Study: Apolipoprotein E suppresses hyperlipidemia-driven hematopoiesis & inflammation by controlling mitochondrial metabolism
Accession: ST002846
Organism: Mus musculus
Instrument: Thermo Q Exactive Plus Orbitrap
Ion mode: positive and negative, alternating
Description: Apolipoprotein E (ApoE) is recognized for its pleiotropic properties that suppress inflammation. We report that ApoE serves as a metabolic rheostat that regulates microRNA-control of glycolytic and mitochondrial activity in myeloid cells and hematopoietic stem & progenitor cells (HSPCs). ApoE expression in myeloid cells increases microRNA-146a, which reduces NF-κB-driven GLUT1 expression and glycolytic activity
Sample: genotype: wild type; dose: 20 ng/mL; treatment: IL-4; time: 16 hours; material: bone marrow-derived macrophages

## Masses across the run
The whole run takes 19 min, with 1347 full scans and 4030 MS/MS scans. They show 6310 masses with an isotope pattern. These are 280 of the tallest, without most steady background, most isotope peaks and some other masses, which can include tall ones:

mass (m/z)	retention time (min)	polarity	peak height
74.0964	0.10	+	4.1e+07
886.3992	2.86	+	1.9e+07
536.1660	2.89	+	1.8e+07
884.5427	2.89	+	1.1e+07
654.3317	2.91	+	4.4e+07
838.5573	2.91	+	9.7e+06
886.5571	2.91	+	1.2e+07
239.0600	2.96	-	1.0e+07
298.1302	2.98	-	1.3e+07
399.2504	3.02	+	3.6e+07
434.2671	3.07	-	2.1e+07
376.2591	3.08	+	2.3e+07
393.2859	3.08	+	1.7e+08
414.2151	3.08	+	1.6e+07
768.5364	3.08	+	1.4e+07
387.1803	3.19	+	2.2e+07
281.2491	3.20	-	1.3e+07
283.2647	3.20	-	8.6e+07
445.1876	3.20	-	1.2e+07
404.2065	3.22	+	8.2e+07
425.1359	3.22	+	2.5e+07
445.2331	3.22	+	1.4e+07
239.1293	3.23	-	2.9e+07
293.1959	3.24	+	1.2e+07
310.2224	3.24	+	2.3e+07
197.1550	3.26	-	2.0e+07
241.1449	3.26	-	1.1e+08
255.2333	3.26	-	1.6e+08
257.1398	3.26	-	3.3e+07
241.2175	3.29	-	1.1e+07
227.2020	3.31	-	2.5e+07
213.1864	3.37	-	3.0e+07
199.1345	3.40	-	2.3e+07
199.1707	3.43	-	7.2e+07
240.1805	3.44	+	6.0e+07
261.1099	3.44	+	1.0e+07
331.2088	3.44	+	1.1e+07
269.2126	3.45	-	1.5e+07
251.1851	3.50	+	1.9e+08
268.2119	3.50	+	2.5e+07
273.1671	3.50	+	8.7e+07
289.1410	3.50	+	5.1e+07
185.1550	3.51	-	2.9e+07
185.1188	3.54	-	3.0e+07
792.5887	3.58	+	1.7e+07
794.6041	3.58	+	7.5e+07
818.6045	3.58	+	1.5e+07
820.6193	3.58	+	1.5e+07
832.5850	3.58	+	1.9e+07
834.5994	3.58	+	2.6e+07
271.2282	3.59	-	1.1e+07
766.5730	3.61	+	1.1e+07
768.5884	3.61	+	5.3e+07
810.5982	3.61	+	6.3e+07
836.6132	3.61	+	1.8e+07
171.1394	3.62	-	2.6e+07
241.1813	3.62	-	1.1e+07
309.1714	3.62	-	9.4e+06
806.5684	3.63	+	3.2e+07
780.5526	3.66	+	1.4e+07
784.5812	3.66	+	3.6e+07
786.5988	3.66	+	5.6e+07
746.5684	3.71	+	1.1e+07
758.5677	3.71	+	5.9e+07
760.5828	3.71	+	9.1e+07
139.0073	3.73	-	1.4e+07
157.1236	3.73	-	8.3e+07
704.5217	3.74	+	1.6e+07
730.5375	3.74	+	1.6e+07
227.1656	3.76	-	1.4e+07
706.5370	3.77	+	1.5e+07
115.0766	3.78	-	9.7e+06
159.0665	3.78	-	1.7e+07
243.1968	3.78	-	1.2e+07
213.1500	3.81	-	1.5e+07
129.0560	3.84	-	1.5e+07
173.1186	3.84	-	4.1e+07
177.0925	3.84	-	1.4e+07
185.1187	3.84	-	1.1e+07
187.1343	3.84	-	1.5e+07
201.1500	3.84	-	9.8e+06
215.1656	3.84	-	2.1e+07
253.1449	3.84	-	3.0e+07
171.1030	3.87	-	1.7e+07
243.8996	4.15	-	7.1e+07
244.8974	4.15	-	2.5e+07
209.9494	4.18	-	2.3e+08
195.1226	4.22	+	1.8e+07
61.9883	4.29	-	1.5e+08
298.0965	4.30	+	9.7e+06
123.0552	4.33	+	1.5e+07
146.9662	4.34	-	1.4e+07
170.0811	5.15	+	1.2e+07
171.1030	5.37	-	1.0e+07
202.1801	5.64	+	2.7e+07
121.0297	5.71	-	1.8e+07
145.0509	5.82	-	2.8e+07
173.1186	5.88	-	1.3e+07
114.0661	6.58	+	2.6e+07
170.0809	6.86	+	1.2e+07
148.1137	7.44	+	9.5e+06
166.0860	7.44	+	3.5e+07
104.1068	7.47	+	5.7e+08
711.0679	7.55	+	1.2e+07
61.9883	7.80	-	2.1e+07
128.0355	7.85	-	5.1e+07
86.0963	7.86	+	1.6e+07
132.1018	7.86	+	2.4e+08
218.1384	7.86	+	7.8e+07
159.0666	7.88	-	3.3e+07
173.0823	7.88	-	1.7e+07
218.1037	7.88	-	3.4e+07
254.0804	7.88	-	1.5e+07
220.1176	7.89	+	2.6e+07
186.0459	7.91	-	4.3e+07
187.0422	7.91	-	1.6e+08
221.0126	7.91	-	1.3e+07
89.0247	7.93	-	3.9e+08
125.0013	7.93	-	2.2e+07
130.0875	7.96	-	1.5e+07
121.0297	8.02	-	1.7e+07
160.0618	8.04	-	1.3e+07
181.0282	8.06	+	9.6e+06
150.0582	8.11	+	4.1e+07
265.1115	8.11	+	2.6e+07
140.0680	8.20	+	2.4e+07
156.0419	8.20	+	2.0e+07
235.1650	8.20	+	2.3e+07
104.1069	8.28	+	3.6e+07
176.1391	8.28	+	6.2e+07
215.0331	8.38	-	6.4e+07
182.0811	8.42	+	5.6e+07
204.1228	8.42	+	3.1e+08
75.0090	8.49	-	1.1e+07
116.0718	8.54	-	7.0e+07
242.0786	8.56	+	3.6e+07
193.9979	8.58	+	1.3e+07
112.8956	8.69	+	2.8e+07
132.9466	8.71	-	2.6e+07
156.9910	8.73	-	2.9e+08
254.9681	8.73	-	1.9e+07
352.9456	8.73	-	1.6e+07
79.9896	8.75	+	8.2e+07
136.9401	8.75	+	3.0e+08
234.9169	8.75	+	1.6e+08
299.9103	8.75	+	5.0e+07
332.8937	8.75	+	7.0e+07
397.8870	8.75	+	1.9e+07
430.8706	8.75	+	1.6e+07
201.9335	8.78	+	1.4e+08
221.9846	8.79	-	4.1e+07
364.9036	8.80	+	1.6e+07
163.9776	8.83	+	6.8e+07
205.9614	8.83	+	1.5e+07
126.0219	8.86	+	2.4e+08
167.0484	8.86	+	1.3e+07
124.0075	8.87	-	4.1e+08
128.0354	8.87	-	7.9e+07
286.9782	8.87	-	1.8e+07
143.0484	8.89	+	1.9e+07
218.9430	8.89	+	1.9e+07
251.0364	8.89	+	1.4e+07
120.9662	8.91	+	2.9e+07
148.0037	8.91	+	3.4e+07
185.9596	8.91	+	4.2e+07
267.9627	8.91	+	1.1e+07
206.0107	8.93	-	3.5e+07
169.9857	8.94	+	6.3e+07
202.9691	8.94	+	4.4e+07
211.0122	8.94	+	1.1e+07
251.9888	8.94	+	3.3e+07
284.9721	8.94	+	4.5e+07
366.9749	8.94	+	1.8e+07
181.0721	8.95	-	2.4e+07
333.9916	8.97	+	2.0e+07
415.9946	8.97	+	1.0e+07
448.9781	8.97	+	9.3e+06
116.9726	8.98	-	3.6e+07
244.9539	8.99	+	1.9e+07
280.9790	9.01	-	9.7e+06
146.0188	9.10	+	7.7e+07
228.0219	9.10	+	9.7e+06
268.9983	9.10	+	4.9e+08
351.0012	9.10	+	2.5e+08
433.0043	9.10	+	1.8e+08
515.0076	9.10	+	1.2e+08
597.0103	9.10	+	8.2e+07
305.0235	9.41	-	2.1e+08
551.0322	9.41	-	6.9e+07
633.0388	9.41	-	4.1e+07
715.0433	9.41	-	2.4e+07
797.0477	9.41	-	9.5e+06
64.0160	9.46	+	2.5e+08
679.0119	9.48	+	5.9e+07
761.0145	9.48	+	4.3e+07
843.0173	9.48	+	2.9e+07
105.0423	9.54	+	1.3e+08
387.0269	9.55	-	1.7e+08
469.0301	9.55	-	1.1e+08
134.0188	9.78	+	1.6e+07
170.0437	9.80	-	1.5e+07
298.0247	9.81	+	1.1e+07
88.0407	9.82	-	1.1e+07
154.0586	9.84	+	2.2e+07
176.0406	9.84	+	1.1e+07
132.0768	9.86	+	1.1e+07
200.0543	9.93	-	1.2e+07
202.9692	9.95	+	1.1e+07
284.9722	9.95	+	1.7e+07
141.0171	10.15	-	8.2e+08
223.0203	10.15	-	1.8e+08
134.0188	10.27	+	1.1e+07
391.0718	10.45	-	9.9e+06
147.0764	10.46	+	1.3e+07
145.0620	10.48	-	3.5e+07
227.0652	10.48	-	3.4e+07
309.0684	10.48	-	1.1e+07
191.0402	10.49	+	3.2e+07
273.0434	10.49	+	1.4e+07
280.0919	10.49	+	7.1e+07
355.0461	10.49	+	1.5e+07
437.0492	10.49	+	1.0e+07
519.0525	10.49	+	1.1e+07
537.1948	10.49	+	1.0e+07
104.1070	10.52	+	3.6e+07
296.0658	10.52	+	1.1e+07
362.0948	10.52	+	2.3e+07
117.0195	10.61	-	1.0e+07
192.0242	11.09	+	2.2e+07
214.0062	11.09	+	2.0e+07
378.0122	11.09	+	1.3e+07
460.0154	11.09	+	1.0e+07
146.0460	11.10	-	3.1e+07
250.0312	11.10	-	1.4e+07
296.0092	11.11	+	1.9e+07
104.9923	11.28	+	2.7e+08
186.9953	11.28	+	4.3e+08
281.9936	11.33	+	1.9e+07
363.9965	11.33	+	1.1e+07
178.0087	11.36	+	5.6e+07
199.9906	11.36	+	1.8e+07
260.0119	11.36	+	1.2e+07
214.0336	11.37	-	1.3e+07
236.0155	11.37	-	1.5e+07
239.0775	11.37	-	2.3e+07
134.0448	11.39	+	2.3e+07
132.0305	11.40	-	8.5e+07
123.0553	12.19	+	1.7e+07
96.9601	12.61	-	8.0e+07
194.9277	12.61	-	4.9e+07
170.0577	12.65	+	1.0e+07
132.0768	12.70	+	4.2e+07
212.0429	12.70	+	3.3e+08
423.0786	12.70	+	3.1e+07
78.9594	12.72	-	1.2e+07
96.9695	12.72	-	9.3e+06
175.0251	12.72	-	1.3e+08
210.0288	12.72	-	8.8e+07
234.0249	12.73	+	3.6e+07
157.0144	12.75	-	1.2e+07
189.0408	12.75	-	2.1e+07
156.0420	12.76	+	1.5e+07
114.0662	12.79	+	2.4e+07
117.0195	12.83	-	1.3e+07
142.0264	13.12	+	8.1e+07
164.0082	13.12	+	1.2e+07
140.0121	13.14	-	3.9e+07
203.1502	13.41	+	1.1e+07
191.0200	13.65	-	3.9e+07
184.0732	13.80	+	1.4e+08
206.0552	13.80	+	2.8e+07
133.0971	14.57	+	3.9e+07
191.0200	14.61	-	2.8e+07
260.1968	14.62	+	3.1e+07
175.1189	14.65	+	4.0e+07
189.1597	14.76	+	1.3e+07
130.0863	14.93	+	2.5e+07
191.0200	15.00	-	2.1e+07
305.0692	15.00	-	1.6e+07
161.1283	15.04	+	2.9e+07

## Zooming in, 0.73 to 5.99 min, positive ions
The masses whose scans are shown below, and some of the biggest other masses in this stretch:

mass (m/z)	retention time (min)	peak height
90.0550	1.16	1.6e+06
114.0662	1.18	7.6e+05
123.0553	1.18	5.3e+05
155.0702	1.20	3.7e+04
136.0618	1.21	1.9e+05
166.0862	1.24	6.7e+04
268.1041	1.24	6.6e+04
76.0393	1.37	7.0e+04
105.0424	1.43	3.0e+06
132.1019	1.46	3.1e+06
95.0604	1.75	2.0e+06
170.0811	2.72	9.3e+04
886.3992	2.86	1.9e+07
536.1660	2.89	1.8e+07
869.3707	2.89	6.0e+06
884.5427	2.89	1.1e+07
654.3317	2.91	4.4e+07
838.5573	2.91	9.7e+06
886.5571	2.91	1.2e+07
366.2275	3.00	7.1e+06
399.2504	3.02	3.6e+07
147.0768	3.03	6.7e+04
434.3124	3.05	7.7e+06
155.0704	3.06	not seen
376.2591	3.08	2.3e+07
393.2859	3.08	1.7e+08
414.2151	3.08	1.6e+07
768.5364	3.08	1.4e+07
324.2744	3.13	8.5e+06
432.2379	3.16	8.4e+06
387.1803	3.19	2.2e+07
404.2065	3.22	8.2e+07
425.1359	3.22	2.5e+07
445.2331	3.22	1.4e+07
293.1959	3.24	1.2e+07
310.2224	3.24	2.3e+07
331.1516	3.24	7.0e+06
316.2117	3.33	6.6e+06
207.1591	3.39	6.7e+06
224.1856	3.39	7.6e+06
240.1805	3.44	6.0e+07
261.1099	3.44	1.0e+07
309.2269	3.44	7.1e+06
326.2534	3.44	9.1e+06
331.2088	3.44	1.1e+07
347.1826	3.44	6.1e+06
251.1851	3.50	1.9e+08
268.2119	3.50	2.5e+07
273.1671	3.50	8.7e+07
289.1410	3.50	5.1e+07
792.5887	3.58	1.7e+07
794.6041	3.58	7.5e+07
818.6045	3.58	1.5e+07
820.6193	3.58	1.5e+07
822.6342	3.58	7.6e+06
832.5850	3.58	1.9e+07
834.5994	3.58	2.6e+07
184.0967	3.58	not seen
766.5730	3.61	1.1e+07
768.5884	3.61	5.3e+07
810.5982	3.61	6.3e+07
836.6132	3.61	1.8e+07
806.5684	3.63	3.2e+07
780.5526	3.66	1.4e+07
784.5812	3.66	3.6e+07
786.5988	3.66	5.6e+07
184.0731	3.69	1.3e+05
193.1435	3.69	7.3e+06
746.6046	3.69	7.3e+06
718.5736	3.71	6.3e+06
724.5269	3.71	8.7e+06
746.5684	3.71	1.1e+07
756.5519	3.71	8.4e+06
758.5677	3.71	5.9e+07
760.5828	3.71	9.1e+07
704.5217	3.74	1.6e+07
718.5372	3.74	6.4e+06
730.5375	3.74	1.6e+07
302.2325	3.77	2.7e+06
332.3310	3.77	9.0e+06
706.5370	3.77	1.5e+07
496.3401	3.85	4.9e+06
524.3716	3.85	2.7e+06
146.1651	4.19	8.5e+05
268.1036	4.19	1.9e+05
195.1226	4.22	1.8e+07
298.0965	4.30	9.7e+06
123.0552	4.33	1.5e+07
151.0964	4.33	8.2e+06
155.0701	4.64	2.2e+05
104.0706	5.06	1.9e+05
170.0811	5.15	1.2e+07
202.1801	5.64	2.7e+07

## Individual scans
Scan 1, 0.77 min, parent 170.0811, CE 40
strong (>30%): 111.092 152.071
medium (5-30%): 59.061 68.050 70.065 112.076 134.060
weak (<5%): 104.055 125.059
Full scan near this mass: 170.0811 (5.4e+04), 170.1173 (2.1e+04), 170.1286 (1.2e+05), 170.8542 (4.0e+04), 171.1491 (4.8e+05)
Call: Composition C8H12NO3+; not identified further. A better scan would help confirm this. Much of the strong signal is not assigned to this ion. The spectrum may be mixed.

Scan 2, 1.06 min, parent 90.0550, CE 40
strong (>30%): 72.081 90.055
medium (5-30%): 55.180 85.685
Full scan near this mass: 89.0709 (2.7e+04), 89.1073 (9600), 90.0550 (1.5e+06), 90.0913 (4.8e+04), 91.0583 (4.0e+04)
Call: Composition C3H8NO2+; not identified further. A better scan would help confirm this. Much of the strong signal is not assigned to this ion.

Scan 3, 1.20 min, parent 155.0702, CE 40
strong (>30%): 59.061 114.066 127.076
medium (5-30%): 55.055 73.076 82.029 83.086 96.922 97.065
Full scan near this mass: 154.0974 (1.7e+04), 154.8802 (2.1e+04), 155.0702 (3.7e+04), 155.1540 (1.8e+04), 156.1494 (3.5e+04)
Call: Ion formula probably C8H11O3+. The spectrum may be mixed.

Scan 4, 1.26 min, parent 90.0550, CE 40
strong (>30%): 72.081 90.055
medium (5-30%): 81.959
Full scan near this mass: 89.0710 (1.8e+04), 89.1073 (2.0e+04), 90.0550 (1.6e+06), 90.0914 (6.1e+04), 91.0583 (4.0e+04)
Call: Composition C3H8NO2+; not identified further. A better scan would help confirm this. Much of the strong signal is not assigned to this ion.

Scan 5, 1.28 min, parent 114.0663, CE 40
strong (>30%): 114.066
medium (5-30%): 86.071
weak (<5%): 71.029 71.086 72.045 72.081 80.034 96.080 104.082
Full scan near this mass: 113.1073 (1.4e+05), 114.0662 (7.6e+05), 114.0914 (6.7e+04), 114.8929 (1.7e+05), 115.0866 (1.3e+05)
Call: Tentatively Creatinine, CN1CC(=O)NC1=N (C4H7N3O, [M+H]+). A better scan would help confirm this.
Assigned peaks:
m/z 114.066 C4H8N3O+ precursor
m/z 86.071 C3H8N3+ (loss of CO)
m/z 72.045 C3H6NO+ (loss of CH2N2)
Possible structures (probability):
Creatinine, CN1CC(=O)NC1=N as [M+H]+ (52%)
Creatine, CN(CC(=O)O)C(=N)N as [M+H-H2O]+ (5%)
not listed (43%)

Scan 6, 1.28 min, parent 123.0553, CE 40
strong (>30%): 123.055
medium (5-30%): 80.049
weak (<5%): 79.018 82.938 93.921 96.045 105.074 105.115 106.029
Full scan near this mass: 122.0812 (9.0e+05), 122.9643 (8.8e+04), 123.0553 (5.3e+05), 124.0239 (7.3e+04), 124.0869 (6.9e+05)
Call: [M+H]+ of C6H6N2O; a weak lead is Nicotinamide, NC(=O)c1cccnc1 or something close to it. Likely class: Pyridines and derivatives.
Assigned peaks:
m/z 123.055 C6H7N2O+ precursor
m/z 106.029 C6H4NO+ (loss of NH3)
m/z 96.045 C5H6NO+ (loss of HCN)
m/z 80.049 C5H6N+ (loss of HNCO)
m/z 79.018 C5H3O+ (loss of CH4N2)
Possible structures for C6H6N2O [M+H]+ (probability):
Nicotinamide, NC(=O)c1cccnc1 (44%)
Isonicotinamide, NC(=O)c1ccncc1 (3%)
not listed (53%)

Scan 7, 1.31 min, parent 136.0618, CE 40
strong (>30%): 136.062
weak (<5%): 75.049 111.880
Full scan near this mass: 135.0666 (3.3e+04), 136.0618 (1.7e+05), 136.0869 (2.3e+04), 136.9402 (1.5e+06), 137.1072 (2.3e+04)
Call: Ion formula probably C5H6N5+. Possibly formed in the source.

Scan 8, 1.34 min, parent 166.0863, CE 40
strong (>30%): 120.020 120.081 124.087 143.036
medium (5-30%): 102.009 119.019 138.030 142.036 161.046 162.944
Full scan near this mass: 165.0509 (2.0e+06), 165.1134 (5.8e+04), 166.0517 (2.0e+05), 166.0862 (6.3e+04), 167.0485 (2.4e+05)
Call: Tentatively Phenylalanine, NC(Cc1ccccc1)C(=O)O (C9H11NO2, [M+H]+). The spectrum may be mixed.
Assigned peaks:
m/z 120.081 C8H10N+ (loss of CH2O2)
m/z 120.020 C7H4O2+•
Possible structures for C9H11NO2 [M+H]+ (probability):
Phenylalanine, NC(Cc1ccccc1)C(=O)O (52%)
phenyl-Alanine, CC(Nc1ccccc1)C(=O)O (4%)
not listed (44%)

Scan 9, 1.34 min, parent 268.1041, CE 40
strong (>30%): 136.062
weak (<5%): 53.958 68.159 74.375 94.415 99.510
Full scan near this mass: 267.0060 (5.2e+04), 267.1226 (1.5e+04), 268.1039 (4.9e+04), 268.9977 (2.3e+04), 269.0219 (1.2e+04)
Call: Composition C10H14N5O4+; not identified further. A better scan would help confirm this.
Assigned peaks:
m/z 136.062 C5H6N5+
Possible structures for C10H13N5O4 [M+H]+ (probability):
Adenosine, Nc1ncnc2c1ncn2C1OC(CO)C(O)C1O (25%)
2-(hydroxymethyl)-5-(2-imino-1H-purin-9-yl)oxolane-3,4-diol, N=c1nc2c(c[nH]1)ncn2C1OC(CO)C(O)C1O (5%)
not listed (70%)

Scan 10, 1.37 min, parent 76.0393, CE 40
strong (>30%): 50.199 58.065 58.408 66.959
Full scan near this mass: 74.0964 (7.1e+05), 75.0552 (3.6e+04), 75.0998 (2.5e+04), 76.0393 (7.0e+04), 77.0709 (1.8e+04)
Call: Composition C2H6NO2+; not identified further. A better scan would help confirm this. Much of the strong signal is not assigned to this ion.

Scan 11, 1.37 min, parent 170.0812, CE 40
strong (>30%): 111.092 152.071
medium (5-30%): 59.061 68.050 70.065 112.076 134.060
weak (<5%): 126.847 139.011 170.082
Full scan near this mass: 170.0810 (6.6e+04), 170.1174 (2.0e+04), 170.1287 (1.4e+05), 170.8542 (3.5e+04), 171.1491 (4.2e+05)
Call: Composition C8H12NO3+; not identified further. Much of the strong signal is not assigned to this ion. The spectrum may be mixed.

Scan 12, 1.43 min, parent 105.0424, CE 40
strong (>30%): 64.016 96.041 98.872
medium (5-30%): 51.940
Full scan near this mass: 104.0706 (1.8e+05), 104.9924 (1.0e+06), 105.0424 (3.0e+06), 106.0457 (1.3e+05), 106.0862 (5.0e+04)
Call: Ion formula probably C4H6N2Na+.
Assigned peaks:
m/z 64.016 C2H3NNa+ (loss of C2H3N)

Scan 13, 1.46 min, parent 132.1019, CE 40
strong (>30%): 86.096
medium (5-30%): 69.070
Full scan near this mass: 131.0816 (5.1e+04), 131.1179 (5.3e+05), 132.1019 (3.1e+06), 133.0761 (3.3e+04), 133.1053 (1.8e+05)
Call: C6H14NO2+; most likely C6H13NO2 as [M+H]+. No structure assigned. Likely class: Carboxylic acids and derivatives.
Assigned peaks:
m/z 86.096 C5H12N+ (loss of CH2O2)
m/z 69.070 C5H9+ (loss of CH5NO2)
Possible structures for C6H13NO2 [M+H]+ (probability):
Leucine, CC(C)CC(N)C(=O)O (34%)
Isoleucine, CCC(C)C(N)C(=O)O (9%)
Norleucine, CCCCC(N)C(=O)O (4%)
not listed (53%)

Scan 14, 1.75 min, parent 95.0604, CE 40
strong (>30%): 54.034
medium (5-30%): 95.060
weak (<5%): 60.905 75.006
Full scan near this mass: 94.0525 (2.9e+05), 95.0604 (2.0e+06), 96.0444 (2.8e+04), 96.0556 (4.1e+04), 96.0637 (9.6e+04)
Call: Composition C5H7N2+; not identified further.
Assigned peaks:
m/z 95.060 C5H7N2+ precursor
m/z 54.034 C3H4N+ (loss of C2H3N)

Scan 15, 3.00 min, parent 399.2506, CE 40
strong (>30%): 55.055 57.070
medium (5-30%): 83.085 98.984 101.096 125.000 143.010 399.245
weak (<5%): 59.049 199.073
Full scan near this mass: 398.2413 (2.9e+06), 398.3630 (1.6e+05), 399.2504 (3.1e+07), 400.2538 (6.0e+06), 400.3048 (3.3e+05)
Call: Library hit: Tri(butoxyethyl)phosphate; C18H39O7P; [M+H]+; CCCCOCCOP(=O)(OCCOCCCC)OCCOCCCC. (Organic phosphoric acids and derivatives).
Assigned peaks:
m/z 199.073 C6H16O5P+
m/z 143.010 C2H8O5P+
m/z 125.000 C2H6O4P+
m/z 101.096 C6H13O+ (piece *CCOCCCC)
m/z 98.984 H4O4P+
m/z 83.085 C6H11+
m/z 59.049 C3H7O+
m/z 57.070 C4H9+ (piece *CCCC)
m/z 55.055 C4H7+

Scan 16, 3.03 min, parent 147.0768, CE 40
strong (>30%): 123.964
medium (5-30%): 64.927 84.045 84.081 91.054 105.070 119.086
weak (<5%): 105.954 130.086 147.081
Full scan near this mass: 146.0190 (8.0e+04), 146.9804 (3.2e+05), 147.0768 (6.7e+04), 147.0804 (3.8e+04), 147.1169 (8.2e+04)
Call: Composition C5H11N2O3+; not identified further. Much of the strong signal is not assigned to this ion. The spectrum may be mixed.

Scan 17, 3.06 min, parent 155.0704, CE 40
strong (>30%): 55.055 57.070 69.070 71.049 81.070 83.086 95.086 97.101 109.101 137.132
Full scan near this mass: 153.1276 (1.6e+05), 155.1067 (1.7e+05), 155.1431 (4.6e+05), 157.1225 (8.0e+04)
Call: Composition C8H11O3+; not identified further.
Assigned peaks:
m/z 83.086 C6H11+ (loss of C2O3)
m/z 81.070 C6H9+ (loss of C2H2O3)
m/z 71.049 C4H7O+ (loss of C4H4O2)
m/z 69.070 C5H9+ (loss of C3H2O3)
m/z 57.070 C4H9+ (loss of C4H2O3)
m/z 55.055 C4H7+
Possible structures for C8H10O3 [M+H]+ (probability):
hexahydrophthalic anhydride, O=C1OC(=O)C2CCCCC12 (7%)
Hydroxytyrosol, OCCc1ccc(O)c(O)c1 (6%)
not listed (87%)

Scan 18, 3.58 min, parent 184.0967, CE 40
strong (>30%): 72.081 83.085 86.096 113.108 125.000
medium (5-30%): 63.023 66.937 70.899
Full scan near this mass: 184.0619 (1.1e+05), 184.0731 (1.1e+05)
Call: C9H14NO3+; most likely C9H13NO3 as [M+H]+. No structure assigned.
Assigned peaks:
m/z 86.096 C5H12N+ (loss of C4H2O3)
m/z 83.085 C6H11+
m/z 72.081 C4H10N+
m/z 63.023 C5H3+

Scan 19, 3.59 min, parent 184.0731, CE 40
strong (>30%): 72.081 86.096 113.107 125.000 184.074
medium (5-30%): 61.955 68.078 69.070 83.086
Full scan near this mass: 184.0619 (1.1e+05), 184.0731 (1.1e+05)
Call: Composition C5H15NO4P+; not identified further. Likely class: Organic phosphoric acids and derivatives. Possibly formed in the source.
Assigned peaks:
m/z 184.074 C5H15NO4P+ precursor
m/z 125.000 C2H6O4P+ (loss of C3H9N)
m/z 86.096 C5H12N+ (loss of H3PO4)
m/z 72.081 C4H10N+
m/z 69.070 C5H9+

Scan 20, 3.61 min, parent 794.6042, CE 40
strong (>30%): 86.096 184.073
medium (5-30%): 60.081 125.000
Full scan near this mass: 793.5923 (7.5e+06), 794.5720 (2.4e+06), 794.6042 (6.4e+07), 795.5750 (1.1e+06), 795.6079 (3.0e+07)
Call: Level 3: PC O-38:5 | C46H84NO7P | [M+H]+. Only the total of carbons and double bonds is known.
Assigned peaks:
m/z 184.073 C5H15NO4P+
m/z 125.000 C2H6O4P+
m/z 86.096 C5H12N+
m/z 60.081 C3H10N+

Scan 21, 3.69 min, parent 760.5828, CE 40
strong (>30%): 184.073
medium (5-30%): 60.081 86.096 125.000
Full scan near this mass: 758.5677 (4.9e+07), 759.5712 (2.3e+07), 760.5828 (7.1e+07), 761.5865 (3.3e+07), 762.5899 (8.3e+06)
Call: Fragments are those of a phosphatidylcholine. Mass fits PC 34:1, C42H82NO8P, as [M+H]+. Sum composition; the individual chains are not resolved.
Assigned peaks:
m/z 184.073 C5H15NO4P+
m/z 125.000 C2H6O4P+
m/z 86.096 C5H12N+
m/z 60.081 C3H10N+

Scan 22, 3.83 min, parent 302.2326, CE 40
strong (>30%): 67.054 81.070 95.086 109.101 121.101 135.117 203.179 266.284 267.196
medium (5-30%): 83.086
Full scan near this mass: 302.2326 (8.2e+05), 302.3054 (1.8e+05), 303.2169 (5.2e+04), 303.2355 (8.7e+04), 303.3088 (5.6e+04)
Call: C16H32NO4+; most likely C16H28O4 as [M+NH4]+. No structure assigned.
Assigned peaks:
m/z 267.196 C16H27O3+ (loss of H2O + NH3)
m/z 203.179 C15H23+
m/z 135.117 C10H15+
m/z 121.101 C9H13+
m/z 109.101 C8H13+
m/z 95.086 C7H11+
m/z 83.086 C6H11+
m/z 81.070 C6H9+
m/z 67.054 C5H7+

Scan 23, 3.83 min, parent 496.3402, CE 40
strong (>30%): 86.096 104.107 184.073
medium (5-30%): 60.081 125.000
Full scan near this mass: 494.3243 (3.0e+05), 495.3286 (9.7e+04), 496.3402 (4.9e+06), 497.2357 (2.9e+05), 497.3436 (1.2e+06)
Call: LPC 16:0, C24H50NO7P, [M+H]+; lysophosphatidylcholine by its class-specific fragments. Branching and the place of the chain on the backbone are not determined.
Assigned peaks:
m/z 184.073 C5H15NO4P+
m/z 125.000 C2H6O4P+
m/z 104.107 C5H14NO+
m/z 86.096 C5H12N+
m/z 60.081 C3H10N+

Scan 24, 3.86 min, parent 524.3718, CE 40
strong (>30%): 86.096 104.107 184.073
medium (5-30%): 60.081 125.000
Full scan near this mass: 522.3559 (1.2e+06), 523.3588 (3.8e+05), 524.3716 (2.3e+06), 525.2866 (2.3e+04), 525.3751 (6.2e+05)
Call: LPC 18:0, C26H54NO7P, [M+H]+; lysophosphatidylcholine by its class-specific fragments. The spectrum gives chain length, not branching or attachment site.
Assigned peaks:
m/z 184.073 C5H15NO4P+
m/z 125.000 C2H6O4P+
m/z 104.107 C5H14NO+
m/z 86.096 C5H12N+
m/z 60.081 C3H10N+

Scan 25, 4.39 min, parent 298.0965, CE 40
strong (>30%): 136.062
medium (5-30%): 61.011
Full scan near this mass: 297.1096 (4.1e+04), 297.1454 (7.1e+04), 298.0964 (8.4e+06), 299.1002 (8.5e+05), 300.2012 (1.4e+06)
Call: C11H15N5O3S, seen as [M+H]+. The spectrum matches 5'-methylthioadenosine, CSCC1OC(n2cnc3c(N)ncnc32)C(O)C1O (MSI level 2). Class: Nucleosides, nucleotides, and analogues > 5-deoxyribonucleosides.
Assigned peaks:
m/z 136.062 C5H6N5+ protonated adenine
m/z 61.011 C2H5S+

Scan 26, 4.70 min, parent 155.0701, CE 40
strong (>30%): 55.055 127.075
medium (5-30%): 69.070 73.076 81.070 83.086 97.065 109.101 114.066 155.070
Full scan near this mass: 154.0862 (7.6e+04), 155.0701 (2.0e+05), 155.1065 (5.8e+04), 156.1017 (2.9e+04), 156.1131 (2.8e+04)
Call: Composition C8H11O3+; not identified further.
Assigned peaks:
m/z 155.070 C8H11O3+ precursor
m/z 127.075 C7H11O2+ (loss of CO)
m/z 97.065 C6H9O+ (loss of C2H2O2)
m/z 83.086 C6H11+ (loss of C2O3)
m/z 81.070 C6H9+ (loss of C2H2O3)
m/z 69.070 C5H9+ (loss of C3H2O3)
m/z 55.055 C4H7+

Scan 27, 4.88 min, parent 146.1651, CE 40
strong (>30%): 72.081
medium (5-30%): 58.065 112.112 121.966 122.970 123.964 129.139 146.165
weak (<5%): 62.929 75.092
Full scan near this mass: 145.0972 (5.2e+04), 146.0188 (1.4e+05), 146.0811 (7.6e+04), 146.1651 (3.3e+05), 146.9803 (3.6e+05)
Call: [M+H]+, C7H19N3, C(CCCN)NCCCN, spermidine [level 2].
Assigned peaks:
m/z 146.165 C7H20N3+ precursor
m/z 129.139 C7H17N2+ (loss of NH3)
m/z 75.092 C3H11N2+ (loss of C4H9N)
m/z 72.081 C4H10N+ (piece *CCCCN)
m/z 58.065 C3H8N+ (loss of C4H12N2)

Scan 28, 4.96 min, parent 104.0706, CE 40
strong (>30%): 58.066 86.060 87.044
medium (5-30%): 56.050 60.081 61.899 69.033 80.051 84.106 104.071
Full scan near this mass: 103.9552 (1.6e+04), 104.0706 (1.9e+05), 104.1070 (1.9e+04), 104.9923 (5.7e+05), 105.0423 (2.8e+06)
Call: C4H10NO2+; most likely C4H9NO2 as [M+H]+. No structure assigned.
Assigned peaks:
m/z 104.071 C4H10NO2+ precursor
m/z 87.044 C4H7O2+ (loss of NH3)
m/z 86.060 C4H8NO+ (loss of H2O)
m/z 69.033 C4H5O+ (loss of H2O + NH3)
m/z 60.081 C3H10N+ (loss of CO2)
m/z 58.066 C3H8N+ (loss of CH2O2)
m/z 56.050 C3H6N+ (loss of CH4O2)

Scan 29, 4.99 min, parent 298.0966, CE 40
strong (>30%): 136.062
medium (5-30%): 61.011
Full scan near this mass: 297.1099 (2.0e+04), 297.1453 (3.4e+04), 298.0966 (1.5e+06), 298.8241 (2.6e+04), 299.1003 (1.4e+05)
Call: Neutral formula C11H15N5O3S ([M+H]+); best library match 5'-methylthioadenosine, SMILES CSCC1OC(n2cnc3c(N)ncnc32)C(O)C1O. Stereochemistry is not determined.
Assigned peaks:
m/z 136.062 C5H6N5+ protonated adenine
m/z 61.011 C2H5S+

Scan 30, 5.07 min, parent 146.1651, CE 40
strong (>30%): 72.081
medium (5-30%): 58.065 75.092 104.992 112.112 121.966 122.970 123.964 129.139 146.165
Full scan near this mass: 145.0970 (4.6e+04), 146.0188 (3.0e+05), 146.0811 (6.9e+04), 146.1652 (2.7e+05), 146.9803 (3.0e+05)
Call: [M+H]+ of spermidine (C7H19N3); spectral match. NCCCCNCCCN A positional isomer or stereoisomer could give the same spectrum. Compound class: Organic nitrogen compounds > Organonitrogen compounds.
Assigned peaks:
m/z 146.165 C7H20N3+ precursor
m/z 129.139 C7H17N2+ (loss of NH3)
m/z 75.092 C3H11N2+ (loss of C4H9N)
m/z 72.081 C4H10N+ (piece *CCCCN)
m/z 58.065 C3H8N+ (loss of C4H12N2)

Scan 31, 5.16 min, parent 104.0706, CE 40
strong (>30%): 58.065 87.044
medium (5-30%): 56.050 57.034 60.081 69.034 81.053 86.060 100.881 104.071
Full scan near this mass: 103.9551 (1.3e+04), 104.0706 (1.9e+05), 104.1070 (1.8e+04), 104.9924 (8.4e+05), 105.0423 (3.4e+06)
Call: C4H10NO2+; most likely C4H9NO2 as [M+H]+. No structure assigned.
Assigned peaks:
m/z 104.071 C4H10NO2+ precursor
m/z 87.044 C4H7O2+ (loss of NH3)
m/z 86.060 C4H8NO+ (loss of H2O)
m/z 69.034 C4H5O+ (loss of H2O + NH3)
m/z 60.081 C3H10N+ (loss of CO2)
m/z 58.065 C3H8N+ (loss of CH2O2)
m/z 57.034 C3H5O+ (loss of CH5NO)
m/z 56.050 C3H6N+ (loss of CH4O2)

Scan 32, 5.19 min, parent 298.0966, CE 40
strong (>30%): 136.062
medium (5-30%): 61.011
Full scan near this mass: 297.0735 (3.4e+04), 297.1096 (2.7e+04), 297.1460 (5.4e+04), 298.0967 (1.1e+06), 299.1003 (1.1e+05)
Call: Level 2: 5'-methylthioadenosine | C11H15N5O3S | [M+H]+ | CSCC1OC(n2cnc3c(N)ncnc32)C(O)C1O.
Assigned peaks:
m/z 136.062 C5H6N5+ protonated adenine
m/z 61.011 C2H5S+

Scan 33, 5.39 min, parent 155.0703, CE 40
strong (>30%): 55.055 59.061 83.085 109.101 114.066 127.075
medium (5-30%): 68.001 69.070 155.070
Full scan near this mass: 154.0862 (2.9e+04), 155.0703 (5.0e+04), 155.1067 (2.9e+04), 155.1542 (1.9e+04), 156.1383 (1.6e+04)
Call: Composition C8H11O3+; not identified further.
Assigned peaks:
m/z 155.070 C8H11O3+ precursor
m/z 127.075 C7H11O2+ (loss of CO)
m/z 83.085 C6H11+ (loss of C2O3)
m/z 69.070 C5H9+ (loss of C3H2O3)
m/z 55.055 C4H7+

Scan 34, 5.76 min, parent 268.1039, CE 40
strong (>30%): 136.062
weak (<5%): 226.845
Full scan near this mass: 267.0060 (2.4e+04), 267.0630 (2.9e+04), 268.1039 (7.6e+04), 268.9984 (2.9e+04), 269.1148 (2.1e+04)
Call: Composition C10H14N5O4+; not identified further.
Assigned peaks:
m/z 136.062 C5H6N5+
Possible structures for C10H13N5O4 [M+H]+ (probability):
Adenosine, Nc1ncnc2c1ncn2C1OC(CO)C(O)C1O (30%)
2-(hydroxymethyl)-5-(2-imino-1H-purin-9-yl)oxolane-3,4-diol, N=c1nc2c(c[nH]1)ncn2C1OC(CO)C(O)C1O (6%)
not listed (64%)

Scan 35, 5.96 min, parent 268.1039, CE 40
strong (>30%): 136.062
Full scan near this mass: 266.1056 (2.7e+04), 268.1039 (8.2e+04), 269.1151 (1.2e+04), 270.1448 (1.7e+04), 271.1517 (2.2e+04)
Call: Composition C10H14N5O4+; not identified further.
Assigned peaks:
m/z 136.062 C5H6N5+
Possible structures for C10H13N5O4 [M+H]+ (probability):
Adenosine, Nc1ncnc2c1ncn2C1OC(CO)C(O)C1O (21%)
2-(hydroxymethyl)-5-(2-imino-1H-purin-9-yl)oxolane-3,4-diol, N=c1nc2c(c[nH]1)ncn2C1OC(CO)C(O)C1O (7%)
Nc1nncc2c1ncn2C1OC(CO)C(O)C1O (3%)
not listed (69%)

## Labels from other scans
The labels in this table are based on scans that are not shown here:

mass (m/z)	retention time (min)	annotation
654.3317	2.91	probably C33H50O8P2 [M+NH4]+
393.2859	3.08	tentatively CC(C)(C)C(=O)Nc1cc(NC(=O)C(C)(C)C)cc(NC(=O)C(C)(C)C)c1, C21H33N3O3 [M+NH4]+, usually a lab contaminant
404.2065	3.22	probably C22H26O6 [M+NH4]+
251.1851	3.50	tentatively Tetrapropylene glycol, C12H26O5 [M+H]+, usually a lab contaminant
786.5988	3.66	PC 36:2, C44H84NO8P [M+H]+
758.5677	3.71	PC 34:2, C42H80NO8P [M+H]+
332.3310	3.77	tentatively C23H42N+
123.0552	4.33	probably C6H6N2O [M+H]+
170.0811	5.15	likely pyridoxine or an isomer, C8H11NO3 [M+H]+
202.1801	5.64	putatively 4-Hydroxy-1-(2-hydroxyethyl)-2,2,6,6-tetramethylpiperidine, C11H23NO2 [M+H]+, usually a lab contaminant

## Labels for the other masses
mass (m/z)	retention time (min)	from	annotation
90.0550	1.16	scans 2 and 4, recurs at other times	probably C3H8NO2+ (the spectrum may be mixed) (perhaps background, or a peak's tail)
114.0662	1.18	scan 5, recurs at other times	tentatively Creatinine, C4H7N3O [M+H]+ (perhaps background, or a peak's tail)
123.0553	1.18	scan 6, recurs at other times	tentatively Nicotinamide or an isomer, C6H6N2O [M+H]+ (perhaps background, or a peak's tail)
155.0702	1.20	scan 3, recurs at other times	tentatively C8H11O3+ (the spectrum may be mixed) (perhaps background, or a peak's tail)
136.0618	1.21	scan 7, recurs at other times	tentatively C5H6N5+ (perhaps background, or a peak's tail)
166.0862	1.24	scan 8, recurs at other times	tentatively Phenylalanine, C9H11NO2 [M+H]+ (the spectrum may be mixed) (perhaps background, or a peak's tail)
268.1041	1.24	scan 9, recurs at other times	probably C10H14N5O4+ (perhaps background, or a peak's tail)
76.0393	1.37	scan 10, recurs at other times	probably C2H6NO2+ (the spectrum may be mixed) (perhaps background, or a peak's tail)
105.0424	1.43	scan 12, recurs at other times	tentatively C4H6N2Na+ (perhaps background, or a peak's tail)
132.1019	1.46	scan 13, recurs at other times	probably C6H13NO2 [M+H]+ (perhaps background, or a peak's tail)
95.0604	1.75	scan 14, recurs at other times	C5H7N2+ (perhaps background, or a peak's tail)
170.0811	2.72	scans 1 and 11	probably C8H12NO3+ (the spectrum may be mixed)
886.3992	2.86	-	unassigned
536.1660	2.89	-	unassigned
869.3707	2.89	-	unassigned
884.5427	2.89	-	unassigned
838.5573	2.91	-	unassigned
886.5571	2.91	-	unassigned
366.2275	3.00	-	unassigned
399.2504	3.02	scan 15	putatively Tri(butoxyethyl)phosphate, C18H39O7P [M+H]+, usually a lab contaminant
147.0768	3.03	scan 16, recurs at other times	probably C5H11N2O3+ (the spectrum may be mixed) (perhaps background, or a peak's tail)
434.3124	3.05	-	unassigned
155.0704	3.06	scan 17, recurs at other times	C8H11O3+ (not in the survey scan, so doubtful) (perhaps background, or a peak's tail)
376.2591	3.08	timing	probably [M+H]+ of the molecule that gives 393.2859 (C21H33N3O3), usually a lab contaminant
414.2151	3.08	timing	probably [M+K]+ of the molecule that gives 393.2859 (C21H33N3O3), usually a lab contaminant
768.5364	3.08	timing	probably [2M+NH4]+ of the molecule that gives 393.2859 (C21H33N3O3), usually a lab contaminant
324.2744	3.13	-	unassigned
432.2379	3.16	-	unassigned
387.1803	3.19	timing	probably [M+H]+ of the molecule that gives 404.2065 (C22H26O6)
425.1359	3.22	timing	probably [M+K]+ of the molecule that gives 404.2065 (C22H26O6)
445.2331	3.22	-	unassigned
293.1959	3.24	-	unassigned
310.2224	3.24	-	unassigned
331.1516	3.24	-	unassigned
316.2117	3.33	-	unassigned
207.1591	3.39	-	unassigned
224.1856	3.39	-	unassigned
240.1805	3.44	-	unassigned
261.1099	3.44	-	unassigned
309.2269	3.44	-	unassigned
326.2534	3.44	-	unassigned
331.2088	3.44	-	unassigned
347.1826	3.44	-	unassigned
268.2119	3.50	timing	probably [M+NH4]+ of the molecule that gives 251.1851 (tentatively Tetrapropylene glycol), usually a lab contaminant
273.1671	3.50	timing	probably [M+Na]+ of the molecule that gives 251.1851 (tentatively Tetrapropylene glycol), usually a lab contaminant
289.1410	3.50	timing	probably [M+K]+ of the molecule that gives 251.1851 (tentatively Tetrapropylene glycol), usually a lab contaminant
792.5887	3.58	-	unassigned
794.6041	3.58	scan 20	PC O-38:5, C46H84NO7P [M+H]+
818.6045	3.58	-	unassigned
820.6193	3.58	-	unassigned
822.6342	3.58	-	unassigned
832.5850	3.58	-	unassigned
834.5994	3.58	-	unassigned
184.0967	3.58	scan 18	probably C9H13NO3 [M+H]+ (not in the survey scan, so doubtful)
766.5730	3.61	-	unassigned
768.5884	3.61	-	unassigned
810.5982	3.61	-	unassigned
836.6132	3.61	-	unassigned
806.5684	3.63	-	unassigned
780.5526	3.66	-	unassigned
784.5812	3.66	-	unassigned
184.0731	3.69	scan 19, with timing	C5H15NO4P+, probably an in-source fragment of the molecule that gives 760.5828 (PC 34:1)
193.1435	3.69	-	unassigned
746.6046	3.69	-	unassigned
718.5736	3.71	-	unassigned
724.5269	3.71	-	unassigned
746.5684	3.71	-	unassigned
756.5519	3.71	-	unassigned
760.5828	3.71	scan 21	PC 34:1, C42H82NO8P [M+H]+
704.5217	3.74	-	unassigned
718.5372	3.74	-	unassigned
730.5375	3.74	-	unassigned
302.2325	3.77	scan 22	probably C16H28O4 [M+NH4]+
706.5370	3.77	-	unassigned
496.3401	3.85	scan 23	LPC 16:0, C24H50NO7P [M+H]+
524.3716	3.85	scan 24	LPC 18:0, C26H54NO7P [M+H]+
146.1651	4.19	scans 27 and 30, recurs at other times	putatively spermidine, C7H19N3 [M+H]+ (perhaps background, or a peak's tail)
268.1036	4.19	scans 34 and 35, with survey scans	probably an isotope peak of 266.1053, and not the ion that its scan alone suggests
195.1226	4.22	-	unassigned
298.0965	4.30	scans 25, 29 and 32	putatively 5'-methylthioadenosine, C11H15N5O3S [M+H]+
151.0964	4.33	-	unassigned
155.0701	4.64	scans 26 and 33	C8H11O3+
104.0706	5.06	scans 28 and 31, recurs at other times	probably C4H9NO2 [M+H]+ (perhaps background, or a peak's tail)

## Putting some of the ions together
- At 3.08 min, 4 masses probably come from one molecule, tentatively CC(C)(C)C(=O)Nc1cc(NC(=O)C(C)(C)C)cc(NC(=O)C(C)(C)C)c1 (C21H33N3O3), usually a lab contaminant: 393.2859 [M+NH4]+, 376.2591 [M+H]+, 414.2151 [M+K]+ and 768.5364 [2M+NH4]+.
- At 3.22 min, 3 masses probably come from one molecule, C22H26O6: 404.2065 [M+NH4]+, 387.1803 [M+H]+ and 425.1359 [M+K]+.
- At 3.50 min, 4 masses probably come from one molecule, tentatively Tetrapropylene glycol (C12H26O5), usually a lab contaminant: 251.1851 [M+H]+, 273.1671 [M+Na]+, 268.2119 [M+NH4]+ and 289.1410 [M+K]+.
- At 3.71 min, 2 masses probably come from one molecule, PC 34:1 (C42H82NO8P): 760.5828 [M+H]+ and 184.0731 fragment.